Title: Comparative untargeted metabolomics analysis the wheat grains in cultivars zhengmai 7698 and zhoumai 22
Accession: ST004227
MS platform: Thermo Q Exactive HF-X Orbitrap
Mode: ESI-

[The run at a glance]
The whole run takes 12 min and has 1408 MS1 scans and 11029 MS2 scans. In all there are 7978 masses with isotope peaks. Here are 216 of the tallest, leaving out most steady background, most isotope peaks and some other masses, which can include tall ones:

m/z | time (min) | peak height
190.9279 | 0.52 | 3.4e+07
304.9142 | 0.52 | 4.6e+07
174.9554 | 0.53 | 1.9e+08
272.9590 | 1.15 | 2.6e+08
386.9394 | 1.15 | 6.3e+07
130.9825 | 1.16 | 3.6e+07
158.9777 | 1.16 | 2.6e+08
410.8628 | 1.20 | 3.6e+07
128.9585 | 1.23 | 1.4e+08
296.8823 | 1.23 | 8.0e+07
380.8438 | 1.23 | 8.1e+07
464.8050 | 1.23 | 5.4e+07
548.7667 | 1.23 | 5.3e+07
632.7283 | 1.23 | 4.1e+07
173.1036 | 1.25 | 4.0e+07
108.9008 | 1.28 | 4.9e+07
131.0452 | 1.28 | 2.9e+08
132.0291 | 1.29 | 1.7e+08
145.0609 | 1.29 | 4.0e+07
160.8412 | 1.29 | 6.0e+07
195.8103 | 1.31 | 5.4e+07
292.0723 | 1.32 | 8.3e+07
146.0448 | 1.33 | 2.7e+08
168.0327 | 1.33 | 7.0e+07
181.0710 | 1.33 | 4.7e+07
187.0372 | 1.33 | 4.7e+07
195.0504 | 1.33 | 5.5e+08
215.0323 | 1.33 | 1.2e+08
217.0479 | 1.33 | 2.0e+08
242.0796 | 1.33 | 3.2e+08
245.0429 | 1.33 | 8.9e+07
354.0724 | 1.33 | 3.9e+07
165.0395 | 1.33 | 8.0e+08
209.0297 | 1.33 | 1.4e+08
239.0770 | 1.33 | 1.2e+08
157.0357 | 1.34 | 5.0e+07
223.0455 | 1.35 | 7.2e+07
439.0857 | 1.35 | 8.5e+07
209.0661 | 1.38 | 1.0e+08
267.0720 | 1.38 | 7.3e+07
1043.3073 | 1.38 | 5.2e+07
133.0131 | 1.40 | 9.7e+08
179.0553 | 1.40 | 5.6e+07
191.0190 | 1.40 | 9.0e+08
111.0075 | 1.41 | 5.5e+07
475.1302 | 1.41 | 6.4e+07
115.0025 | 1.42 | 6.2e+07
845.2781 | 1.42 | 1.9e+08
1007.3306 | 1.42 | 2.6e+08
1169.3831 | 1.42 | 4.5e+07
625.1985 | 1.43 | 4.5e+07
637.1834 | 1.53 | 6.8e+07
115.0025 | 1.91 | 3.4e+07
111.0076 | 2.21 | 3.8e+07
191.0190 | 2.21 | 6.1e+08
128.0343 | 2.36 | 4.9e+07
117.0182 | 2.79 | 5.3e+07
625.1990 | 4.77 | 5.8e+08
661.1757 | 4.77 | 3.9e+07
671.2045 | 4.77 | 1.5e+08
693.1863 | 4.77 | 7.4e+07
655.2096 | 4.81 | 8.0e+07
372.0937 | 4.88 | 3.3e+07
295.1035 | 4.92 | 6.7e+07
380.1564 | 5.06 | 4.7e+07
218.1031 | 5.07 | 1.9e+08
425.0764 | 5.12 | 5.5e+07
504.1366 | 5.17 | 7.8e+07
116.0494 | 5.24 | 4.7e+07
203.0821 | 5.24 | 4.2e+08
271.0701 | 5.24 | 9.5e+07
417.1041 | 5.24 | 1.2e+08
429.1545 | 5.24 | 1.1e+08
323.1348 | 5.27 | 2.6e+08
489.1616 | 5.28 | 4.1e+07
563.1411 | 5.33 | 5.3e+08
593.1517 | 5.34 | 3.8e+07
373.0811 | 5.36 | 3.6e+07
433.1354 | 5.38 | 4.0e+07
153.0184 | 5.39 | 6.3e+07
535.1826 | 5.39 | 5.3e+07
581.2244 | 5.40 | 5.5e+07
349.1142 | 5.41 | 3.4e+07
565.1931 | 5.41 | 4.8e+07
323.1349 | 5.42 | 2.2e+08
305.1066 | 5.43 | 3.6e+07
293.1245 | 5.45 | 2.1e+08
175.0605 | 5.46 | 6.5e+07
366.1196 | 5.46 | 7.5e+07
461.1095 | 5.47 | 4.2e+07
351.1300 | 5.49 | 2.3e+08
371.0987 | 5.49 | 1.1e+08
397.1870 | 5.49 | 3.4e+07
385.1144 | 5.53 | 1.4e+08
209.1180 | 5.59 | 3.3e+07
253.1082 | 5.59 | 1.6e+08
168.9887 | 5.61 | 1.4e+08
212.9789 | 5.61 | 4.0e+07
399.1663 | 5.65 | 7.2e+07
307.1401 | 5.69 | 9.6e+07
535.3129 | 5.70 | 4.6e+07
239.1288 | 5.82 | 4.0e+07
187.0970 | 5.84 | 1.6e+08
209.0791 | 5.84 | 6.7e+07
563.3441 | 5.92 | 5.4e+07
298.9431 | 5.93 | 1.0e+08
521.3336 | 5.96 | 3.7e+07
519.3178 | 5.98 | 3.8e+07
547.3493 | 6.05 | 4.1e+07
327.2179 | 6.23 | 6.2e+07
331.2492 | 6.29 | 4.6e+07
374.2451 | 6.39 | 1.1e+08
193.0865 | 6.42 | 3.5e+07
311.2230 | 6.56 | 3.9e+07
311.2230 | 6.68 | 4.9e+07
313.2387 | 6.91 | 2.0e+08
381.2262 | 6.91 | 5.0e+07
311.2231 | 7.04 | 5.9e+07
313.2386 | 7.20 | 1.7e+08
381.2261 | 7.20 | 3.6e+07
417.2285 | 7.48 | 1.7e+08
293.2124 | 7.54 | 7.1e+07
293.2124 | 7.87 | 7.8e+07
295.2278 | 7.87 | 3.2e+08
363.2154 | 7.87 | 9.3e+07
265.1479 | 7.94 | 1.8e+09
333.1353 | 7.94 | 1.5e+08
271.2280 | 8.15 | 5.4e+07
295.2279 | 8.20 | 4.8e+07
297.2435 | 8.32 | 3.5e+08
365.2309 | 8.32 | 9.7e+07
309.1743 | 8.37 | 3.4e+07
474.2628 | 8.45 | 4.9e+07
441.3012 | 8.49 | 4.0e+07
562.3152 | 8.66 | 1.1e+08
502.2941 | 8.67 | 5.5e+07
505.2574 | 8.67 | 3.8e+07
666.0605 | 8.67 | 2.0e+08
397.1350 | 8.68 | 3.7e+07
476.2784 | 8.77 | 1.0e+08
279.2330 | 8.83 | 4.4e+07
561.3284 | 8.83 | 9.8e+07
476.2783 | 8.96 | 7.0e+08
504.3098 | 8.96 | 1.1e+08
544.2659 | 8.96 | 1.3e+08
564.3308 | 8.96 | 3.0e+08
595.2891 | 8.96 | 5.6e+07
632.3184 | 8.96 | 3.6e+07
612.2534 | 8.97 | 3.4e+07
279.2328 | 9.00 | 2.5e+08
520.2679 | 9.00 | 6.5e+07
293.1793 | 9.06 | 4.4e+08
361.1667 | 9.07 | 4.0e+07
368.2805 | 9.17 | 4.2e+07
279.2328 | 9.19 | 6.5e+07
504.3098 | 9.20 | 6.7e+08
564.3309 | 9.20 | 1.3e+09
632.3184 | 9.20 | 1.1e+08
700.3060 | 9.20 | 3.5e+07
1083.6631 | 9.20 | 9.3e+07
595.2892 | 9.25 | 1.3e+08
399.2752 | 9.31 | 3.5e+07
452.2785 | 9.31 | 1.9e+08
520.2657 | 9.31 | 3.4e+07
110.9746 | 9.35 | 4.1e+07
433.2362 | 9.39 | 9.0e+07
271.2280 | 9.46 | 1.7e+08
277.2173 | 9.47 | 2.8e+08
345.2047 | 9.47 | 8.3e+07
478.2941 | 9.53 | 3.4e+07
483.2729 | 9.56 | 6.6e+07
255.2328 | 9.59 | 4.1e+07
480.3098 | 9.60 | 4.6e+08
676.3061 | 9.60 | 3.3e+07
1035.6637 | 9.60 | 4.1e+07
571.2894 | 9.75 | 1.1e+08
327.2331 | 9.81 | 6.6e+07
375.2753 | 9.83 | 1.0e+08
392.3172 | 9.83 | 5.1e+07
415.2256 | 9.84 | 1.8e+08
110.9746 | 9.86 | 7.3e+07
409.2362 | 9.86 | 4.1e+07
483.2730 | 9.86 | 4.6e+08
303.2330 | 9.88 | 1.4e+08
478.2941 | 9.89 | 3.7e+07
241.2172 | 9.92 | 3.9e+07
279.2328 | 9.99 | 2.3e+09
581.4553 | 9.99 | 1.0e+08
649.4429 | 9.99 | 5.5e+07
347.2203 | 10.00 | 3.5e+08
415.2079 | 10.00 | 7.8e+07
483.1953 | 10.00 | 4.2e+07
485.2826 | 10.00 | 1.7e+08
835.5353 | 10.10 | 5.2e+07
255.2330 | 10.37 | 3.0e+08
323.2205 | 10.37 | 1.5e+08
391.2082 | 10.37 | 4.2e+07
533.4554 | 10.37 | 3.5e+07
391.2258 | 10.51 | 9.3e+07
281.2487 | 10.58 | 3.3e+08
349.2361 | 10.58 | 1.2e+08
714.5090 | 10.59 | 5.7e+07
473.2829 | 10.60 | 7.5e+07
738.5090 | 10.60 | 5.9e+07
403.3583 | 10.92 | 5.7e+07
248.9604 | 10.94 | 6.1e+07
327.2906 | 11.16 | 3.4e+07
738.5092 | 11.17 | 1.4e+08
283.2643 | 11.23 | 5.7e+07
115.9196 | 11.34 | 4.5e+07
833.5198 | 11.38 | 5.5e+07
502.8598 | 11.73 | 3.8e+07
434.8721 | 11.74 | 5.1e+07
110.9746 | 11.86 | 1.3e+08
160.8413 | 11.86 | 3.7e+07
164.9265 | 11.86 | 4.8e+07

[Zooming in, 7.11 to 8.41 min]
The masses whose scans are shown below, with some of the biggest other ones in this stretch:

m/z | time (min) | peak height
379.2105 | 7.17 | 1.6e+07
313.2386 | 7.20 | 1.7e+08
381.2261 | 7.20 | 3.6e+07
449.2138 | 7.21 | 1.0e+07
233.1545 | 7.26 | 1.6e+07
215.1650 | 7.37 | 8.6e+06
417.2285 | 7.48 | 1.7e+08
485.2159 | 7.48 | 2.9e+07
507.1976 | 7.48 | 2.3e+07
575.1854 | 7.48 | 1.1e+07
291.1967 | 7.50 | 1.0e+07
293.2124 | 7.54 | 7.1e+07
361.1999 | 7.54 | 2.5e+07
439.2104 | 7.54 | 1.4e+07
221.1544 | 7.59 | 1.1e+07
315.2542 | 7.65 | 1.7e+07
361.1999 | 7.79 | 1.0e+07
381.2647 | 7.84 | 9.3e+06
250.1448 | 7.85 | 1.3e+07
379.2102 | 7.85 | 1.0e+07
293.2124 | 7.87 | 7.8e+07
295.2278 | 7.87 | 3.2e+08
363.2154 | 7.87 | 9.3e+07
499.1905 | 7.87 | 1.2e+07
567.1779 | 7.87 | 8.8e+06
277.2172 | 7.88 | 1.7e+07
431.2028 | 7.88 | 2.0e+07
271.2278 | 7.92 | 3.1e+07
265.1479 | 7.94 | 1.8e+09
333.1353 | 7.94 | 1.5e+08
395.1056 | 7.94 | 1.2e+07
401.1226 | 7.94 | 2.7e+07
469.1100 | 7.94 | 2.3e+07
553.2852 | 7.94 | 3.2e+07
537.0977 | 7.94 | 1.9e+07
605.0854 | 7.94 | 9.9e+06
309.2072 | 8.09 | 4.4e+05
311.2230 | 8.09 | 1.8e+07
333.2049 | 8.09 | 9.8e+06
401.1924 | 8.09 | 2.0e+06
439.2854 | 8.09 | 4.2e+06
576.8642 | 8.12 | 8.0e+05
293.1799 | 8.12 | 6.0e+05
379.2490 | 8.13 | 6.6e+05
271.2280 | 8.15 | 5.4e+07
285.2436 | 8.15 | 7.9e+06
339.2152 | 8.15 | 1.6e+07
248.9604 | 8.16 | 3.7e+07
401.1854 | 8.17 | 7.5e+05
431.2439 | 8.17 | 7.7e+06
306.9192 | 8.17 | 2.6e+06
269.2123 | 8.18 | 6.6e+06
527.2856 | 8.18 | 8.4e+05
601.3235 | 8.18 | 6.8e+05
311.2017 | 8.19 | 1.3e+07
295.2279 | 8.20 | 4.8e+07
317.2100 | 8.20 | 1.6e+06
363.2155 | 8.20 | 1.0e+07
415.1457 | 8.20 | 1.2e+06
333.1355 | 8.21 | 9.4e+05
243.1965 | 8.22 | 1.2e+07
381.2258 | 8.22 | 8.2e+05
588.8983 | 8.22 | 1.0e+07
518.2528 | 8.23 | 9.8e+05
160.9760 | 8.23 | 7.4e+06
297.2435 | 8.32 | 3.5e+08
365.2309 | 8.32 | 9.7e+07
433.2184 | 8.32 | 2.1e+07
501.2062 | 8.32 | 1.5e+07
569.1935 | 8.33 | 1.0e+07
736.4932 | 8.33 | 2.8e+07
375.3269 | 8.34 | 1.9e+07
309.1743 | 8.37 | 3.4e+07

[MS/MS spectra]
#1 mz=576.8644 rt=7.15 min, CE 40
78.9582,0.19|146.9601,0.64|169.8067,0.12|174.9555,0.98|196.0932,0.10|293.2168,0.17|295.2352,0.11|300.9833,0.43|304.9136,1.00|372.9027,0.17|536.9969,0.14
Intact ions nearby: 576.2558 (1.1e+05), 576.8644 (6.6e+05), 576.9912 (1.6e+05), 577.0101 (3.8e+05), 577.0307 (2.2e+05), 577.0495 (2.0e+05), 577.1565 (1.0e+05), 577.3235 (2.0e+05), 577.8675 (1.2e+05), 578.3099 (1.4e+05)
Likely inorganic or metal-containing ion. The spectrum may be mixed.

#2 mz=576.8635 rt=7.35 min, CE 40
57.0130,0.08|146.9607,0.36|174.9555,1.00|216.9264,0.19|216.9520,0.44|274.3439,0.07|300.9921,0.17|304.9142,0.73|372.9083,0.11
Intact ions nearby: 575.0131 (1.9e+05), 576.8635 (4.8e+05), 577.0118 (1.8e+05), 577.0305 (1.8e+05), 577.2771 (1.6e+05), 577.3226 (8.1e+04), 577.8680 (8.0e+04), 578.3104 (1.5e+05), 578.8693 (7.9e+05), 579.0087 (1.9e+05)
Likely inorganic or metal-containing ion. The spectrum may be mixed.

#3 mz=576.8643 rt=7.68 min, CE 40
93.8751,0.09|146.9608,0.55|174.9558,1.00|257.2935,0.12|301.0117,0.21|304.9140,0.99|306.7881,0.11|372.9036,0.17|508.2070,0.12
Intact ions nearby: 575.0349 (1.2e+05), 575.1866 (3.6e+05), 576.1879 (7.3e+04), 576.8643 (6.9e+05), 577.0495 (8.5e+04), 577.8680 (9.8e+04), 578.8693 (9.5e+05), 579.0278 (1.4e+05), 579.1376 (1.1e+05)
Likely inorganic or metal-containing ion.

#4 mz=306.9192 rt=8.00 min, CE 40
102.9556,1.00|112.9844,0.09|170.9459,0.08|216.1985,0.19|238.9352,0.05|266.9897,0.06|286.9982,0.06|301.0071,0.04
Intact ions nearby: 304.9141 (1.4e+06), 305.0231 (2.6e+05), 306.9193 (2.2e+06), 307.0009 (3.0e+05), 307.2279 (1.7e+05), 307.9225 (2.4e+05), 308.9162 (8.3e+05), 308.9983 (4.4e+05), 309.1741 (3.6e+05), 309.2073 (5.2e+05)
Likely inorganic or metal-containing ion.

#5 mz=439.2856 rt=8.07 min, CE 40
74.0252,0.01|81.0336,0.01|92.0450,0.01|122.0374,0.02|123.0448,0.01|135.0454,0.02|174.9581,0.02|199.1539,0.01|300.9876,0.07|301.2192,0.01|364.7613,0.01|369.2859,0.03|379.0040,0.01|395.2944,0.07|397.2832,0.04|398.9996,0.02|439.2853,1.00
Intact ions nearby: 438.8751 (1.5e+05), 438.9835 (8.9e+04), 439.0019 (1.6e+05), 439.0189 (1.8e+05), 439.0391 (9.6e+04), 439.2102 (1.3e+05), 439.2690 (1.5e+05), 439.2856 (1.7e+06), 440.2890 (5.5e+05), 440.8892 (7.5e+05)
No confident match or formula.

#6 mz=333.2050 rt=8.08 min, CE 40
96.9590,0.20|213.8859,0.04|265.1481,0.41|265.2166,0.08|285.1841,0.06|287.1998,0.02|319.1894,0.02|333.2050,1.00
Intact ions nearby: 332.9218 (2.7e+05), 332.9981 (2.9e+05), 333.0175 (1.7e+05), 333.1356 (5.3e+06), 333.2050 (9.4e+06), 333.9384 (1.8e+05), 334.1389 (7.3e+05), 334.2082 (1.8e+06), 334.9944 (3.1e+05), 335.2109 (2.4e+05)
Best ion formula, uncertain: C20H29O4-.

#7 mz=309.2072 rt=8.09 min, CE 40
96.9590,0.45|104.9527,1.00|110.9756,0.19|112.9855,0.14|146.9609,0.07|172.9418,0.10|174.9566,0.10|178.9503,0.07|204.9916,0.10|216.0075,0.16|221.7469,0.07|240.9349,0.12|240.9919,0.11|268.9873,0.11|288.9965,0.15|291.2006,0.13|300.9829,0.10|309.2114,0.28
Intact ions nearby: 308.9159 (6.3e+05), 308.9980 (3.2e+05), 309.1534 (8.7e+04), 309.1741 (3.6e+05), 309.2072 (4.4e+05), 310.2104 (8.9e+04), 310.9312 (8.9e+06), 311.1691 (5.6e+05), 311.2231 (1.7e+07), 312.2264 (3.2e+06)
Best ion formula, uncertain: C18H29O4-. This spectrum alone may not be enough to confirm it. Much of the strong signal is not assigned to this ion. The spectrum may be mixed.

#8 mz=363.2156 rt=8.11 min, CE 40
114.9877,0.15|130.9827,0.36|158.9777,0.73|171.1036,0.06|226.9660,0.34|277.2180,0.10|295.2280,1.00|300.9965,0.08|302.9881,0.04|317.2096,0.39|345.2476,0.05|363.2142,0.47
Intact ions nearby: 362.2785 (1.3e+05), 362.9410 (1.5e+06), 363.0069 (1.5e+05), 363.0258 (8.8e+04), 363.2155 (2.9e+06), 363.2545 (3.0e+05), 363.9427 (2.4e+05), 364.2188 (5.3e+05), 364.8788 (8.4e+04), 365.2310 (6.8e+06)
Best ion formula, uncertain: C19H32NaO5-. Another ion of the same compound would help confirm this.

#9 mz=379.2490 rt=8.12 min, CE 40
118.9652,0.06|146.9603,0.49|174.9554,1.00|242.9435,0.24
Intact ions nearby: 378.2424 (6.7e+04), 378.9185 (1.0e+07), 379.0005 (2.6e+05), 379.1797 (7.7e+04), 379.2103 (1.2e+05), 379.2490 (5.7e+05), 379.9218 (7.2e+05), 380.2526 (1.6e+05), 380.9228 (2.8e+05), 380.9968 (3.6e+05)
Best ion formula, uncertain: C22H35O5-. Much of the strong signal is not assigned to this ion. The spectrum may be mixed.

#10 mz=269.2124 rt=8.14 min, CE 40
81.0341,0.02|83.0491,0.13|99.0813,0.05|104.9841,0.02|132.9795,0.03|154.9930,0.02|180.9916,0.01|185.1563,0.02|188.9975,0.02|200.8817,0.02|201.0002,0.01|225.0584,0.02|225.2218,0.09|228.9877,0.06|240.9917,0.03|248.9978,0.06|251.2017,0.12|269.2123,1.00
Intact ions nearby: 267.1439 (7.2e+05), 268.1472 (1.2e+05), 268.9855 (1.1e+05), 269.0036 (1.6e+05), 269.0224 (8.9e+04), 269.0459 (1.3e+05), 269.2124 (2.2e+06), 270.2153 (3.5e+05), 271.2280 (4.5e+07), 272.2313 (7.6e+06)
Precursor loses CO2 to 225.2218.

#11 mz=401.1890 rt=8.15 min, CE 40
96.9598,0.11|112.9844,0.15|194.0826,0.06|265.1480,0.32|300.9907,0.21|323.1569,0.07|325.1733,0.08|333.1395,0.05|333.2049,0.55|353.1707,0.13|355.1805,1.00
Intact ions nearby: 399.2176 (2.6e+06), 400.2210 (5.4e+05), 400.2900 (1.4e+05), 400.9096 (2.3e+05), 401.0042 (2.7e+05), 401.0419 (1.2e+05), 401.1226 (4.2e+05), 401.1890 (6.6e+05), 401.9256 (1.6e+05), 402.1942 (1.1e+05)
Likely metal adduct ion. The spectrum may be mixed.

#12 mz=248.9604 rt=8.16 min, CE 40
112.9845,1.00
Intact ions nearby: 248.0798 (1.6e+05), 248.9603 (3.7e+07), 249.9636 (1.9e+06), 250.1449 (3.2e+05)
Likely inorganic or metal-containing ion.

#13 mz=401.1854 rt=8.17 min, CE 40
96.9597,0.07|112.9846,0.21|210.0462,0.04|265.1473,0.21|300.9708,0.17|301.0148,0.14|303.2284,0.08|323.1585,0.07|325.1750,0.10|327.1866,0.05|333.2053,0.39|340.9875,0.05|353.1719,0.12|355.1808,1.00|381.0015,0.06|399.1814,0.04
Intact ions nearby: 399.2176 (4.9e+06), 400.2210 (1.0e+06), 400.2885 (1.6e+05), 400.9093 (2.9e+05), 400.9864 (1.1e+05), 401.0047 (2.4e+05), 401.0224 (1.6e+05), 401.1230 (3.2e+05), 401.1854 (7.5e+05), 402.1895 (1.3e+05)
Likely metal adduct ion. The spectrum may be mixed.

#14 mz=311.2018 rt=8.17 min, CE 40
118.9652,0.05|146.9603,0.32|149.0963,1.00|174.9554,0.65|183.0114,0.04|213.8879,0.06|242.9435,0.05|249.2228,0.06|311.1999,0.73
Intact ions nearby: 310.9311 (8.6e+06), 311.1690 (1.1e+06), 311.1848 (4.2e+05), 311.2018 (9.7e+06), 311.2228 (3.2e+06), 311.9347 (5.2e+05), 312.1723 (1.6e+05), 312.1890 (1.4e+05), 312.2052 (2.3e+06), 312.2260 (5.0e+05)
Best ion formula, uncertain: C21H27O2-. The spectrum may be mixed.
Possible structures for C21H28O2 [M-H]- (probability):
- 4-tert-butyl-2-[(5-tert-butyl-2-hydroxyphenyl)methyl]phenol, CC(C)(C)c1ccc(O)c(Cc2cc(C(C)(C)C)ccc2O)c1 (0.16)
- 2-[(3,5-diethyl-2-hydroxyphenyl)methyl]-4,6-diethylphenol, CCc1cc(CC)c(O)c(Cc2cc(CC)cc(CC)c2O)c1 (0.08)
- 2-tert-butyl-6-[(3-tert-butyl-2-hydroxyphenyl)methyl]phenol, CC(C)(C)c1cccc(Cc2cccc(C(C)(C)C)c2O)c1O (0.05)
- Cc1cc(O)c(C(C)C)cc1Cc1cc(C(C)C)c(O)cc1C (0.04)
- not listed (0.67)
Annotated peaks:
- m/z 149.0963 C10H13O- (loss of C11H14O)
- m/z 311.1999 C21H27O2- (precursor)

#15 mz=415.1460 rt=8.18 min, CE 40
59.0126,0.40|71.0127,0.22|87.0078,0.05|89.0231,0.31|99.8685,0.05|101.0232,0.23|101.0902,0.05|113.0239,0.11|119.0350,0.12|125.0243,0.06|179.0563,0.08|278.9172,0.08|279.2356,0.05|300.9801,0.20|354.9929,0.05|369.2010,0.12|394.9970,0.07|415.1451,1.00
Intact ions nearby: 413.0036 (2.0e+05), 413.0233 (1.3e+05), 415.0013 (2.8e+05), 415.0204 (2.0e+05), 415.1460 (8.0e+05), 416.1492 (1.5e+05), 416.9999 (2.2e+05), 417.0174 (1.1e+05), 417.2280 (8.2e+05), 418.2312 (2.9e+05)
Best ion formula, uncertain: C15H27O13-.
Annotated peaks:
- m/z 59.0126 C2H3O2-
- m/z 71.0127 C3H3O2-
- m/z 87.0078 C3H3O3-
- m/z 89.0231 C3H5O3-
- m/z 101.0232 C4H5O3-
- m/z 113.0239 C5H5O3-
- m/z 119.0350 C4H7O4-
- m/z 125.0243 C6H5O3-
- m/z 415.1451 C15H27O13- (precursor)

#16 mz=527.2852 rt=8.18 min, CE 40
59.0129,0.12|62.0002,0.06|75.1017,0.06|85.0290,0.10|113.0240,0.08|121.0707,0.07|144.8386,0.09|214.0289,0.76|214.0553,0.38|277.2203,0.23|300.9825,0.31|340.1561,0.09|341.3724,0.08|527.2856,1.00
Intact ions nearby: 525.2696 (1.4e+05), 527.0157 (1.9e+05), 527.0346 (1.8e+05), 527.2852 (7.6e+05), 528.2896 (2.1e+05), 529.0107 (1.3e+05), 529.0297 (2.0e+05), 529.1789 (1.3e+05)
Not annotated.

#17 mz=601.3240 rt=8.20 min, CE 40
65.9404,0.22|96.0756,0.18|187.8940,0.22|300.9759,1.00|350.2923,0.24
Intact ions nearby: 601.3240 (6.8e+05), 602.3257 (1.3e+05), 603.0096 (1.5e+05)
Best ion formula, uncertain: C30H49O12-. This scan alone may not settle the call. Much of the strong signal is not assigned to this ion.

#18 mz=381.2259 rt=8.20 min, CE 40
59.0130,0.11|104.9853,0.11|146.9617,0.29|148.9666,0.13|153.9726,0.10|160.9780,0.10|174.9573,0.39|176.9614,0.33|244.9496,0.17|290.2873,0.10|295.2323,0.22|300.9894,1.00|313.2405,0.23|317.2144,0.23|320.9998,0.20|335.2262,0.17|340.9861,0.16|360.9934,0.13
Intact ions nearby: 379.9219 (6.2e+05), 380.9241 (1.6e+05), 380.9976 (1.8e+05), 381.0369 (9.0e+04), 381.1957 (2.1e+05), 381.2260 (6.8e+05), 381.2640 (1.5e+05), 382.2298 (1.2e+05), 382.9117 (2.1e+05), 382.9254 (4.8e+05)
Best ion formula, uncertain: C19H34NaO6-. Another ion of the same compound would help confirm this. Much of the strong signal is not assigned to this ion. The spectrum may be mixed.

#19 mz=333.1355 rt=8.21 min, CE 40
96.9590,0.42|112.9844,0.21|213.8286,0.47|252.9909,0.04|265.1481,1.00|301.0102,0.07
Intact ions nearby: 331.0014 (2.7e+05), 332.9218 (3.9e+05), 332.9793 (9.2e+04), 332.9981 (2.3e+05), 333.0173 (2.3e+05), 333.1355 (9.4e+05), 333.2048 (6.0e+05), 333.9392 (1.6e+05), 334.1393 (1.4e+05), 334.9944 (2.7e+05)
Best ion formula, uncertain: C13H26NaO6S-. Another ion of the same compound would help confirm this. The spectrum may be mixed.

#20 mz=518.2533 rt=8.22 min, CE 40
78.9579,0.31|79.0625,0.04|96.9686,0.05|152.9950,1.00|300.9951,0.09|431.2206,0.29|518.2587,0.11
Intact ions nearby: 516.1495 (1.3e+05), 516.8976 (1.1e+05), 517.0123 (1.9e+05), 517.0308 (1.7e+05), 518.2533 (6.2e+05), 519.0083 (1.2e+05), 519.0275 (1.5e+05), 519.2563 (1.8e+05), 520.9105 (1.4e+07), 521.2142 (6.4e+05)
Ion formula C24H41NO9P-; adduct and structure open.
Annotated peaks:
- m/z 78.9579 O3P-
- m/z 96.9686 H2O4P-
- m/z 152.9950 C3H6O5P-

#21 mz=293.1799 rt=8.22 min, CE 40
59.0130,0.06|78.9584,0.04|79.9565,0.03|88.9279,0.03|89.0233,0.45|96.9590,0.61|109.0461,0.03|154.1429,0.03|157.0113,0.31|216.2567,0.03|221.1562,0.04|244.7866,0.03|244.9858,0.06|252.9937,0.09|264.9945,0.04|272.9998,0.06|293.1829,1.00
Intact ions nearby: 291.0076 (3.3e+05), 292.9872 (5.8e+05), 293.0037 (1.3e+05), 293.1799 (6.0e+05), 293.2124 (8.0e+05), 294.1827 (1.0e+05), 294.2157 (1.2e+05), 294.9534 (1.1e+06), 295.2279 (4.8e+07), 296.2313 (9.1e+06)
Unassigned. The spectrum may be mixed.

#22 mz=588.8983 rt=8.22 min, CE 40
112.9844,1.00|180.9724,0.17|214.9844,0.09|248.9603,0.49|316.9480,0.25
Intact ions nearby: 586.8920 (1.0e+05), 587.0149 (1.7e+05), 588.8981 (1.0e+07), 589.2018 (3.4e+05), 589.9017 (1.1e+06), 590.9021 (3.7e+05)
Likely inorganic or metal-containing ion.

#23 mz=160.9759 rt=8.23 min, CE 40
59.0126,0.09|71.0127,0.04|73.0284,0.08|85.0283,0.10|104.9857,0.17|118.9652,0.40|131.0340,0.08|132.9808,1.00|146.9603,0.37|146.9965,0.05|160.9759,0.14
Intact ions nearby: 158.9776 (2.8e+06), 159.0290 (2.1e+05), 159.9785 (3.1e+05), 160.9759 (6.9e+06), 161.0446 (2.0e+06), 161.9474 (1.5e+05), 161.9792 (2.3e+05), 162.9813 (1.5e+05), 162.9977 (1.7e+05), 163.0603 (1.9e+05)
Precursor loses CO to 132.9808, C2H2O to 118.9652.

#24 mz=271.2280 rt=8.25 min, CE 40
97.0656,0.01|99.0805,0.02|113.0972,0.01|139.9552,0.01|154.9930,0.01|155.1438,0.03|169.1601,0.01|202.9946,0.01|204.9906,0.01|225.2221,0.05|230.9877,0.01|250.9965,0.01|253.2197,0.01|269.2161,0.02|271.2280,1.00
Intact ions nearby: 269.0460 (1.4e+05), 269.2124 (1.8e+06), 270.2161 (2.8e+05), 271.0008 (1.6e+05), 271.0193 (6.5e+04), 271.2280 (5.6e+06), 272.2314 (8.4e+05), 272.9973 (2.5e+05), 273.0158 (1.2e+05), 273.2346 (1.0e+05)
Precursor loses CH2O2 to 225.2221.

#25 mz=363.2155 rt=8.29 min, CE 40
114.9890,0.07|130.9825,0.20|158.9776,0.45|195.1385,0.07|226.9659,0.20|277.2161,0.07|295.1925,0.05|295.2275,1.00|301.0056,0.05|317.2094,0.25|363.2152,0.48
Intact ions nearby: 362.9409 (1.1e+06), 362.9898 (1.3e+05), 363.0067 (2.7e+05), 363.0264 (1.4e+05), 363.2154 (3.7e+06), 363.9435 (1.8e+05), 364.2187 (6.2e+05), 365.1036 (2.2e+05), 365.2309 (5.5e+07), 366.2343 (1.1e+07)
Ion formula C19H32NaO5-; adduct and structure open. Another ion of the same compound would help confirm this.

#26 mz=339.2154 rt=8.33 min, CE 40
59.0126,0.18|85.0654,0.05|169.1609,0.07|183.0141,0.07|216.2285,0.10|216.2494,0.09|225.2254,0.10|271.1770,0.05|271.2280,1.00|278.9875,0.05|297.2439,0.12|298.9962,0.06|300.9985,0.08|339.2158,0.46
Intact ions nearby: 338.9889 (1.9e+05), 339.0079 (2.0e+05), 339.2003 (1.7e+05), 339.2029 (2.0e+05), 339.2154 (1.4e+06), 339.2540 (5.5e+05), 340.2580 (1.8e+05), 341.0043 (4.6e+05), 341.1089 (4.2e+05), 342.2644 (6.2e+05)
Ion formula C17H32NaO5-; adduct and structure open. Another ion of the same compound would help confirm this.

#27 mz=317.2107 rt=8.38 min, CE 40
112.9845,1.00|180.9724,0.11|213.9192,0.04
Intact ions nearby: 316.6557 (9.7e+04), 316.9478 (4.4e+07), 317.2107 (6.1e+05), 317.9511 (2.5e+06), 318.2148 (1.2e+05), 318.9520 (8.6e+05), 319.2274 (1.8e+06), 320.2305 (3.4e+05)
Best ion formula, uncertain: C18H30NaO3-. Another ion of the same compound would help confirm this. Much of the strong signal is not assigned to this ion. The spectrum may be mixed.

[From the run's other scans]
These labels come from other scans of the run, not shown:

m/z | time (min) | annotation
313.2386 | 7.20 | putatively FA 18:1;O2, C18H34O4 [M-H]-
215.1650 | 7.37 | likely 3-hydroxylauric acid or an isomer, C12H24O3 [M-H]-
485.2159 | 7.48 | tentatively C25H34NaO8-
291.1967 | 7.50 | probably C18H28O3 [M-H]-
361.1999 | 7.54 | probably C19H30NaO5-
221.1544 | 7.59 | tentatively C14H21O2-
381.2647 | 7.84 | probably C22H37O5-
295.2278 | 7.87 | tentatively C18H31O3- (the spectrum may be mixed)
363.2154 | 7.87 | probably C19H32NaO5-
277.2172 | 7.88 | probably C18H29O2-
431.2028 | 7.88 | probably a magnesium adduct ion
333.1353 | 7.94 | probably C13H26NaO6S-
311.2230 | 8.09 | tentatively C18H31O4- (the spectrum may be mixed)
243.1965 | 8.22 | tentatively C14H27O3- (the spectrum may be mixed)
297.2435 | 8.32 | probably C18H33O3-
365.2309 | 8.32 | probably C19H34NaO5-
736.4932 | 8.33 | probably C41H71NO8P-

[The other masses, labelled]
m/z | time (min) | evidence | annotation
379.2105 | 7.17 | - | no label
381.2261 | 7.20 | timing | probably [M-H+HCOONa]- of the molecule that gives 313.2386 (putatively FA 18:1;O2)
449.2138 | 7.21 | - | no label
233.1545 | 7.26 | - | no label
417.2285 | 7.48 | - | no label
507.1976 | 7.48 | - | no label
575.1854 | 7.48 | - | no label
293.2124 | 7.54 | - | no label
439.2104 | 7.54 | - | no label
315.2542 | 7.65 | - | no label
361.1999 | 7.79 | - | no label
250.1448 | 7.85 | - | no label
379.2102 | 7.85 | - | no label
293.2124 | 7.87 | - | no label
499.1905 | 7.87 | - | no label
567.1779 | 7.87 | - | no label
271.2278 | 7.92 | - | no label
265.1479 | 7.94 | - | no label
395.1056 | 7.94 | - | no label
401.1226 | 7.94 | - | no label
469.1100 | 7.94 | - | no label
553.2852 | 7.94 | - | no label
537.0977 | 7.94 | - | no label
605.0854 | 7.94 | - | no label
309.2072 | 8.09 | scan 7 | tentatively C18H29O4- (the spectrum may be mixed)
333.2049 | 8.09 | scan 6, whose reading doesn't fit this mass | no label
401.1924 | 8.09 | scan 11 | probably a metal adduct ion
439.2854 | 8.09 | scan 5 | no label
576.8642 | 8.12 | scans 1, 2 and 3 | probably an inorganic or metal-containing ion
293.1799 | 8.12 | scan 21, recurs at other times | no label (perhaps background, or a peak's tail)
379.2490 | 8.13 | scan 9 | tentatively C22H35O5- (the spectrum may be mixed)
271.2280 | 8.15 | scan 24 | no label
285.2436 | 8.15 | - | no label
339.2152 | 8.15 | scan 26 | probably C17H32NaO5-
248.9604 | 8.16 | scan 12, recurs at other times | probably an inorganic or metal-containing ion (perhaps background, or a peak's tail)
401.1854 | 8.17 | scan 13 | probably a metal adduct ion
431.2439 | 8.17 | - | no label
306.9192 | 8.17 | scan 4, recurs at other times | probably an inorganic or metal-containing ion (perhaps background, or a peak's tail)
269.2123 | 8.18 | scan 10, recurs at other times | no label (perhaps background, or a peak's tail)
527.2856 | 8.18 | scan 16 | no label
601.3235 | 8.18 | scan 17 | tentatively C30H49O12- (the spectrum may be mixed)
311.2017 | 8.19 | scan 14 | tentatively C21H27O2- (the spectrum may be mixed)
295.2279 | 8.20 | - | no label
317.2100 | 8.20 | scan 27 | tentatively C18H30NaO3- (the spectrum may be mixed)
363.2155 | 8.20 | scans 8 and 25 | tentatively C19H32NaO5-
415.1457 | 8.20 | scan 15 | tentatively C15H27O13-
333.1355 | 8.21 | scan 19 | tentatively C13H26NaO6S- (the spectrum may be mixed)
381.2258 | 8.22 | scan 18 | tentatively C19H34NaO6- (the spectrum may be mixed)
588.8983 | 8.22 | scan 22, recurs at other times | probably an inorganic or metal-containing ion (perhaps background, or a peak's tail)
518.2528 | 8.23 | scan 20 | C24H41NO9P-
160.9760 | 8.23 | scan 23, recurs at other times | no label (perhaps background, or a peak's tail)
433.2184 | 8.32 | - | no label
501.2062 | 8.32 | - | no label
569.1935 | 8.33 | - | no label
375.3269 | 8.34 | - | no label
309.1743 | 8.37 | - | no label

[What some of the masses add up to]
- At 7.20 min, 2 masses probably come from one molecule, putatively FA 18:1;O2 (C18H34O4): 313.2386 [M-H]- and 381.2261 [M-H+HCOONa]-.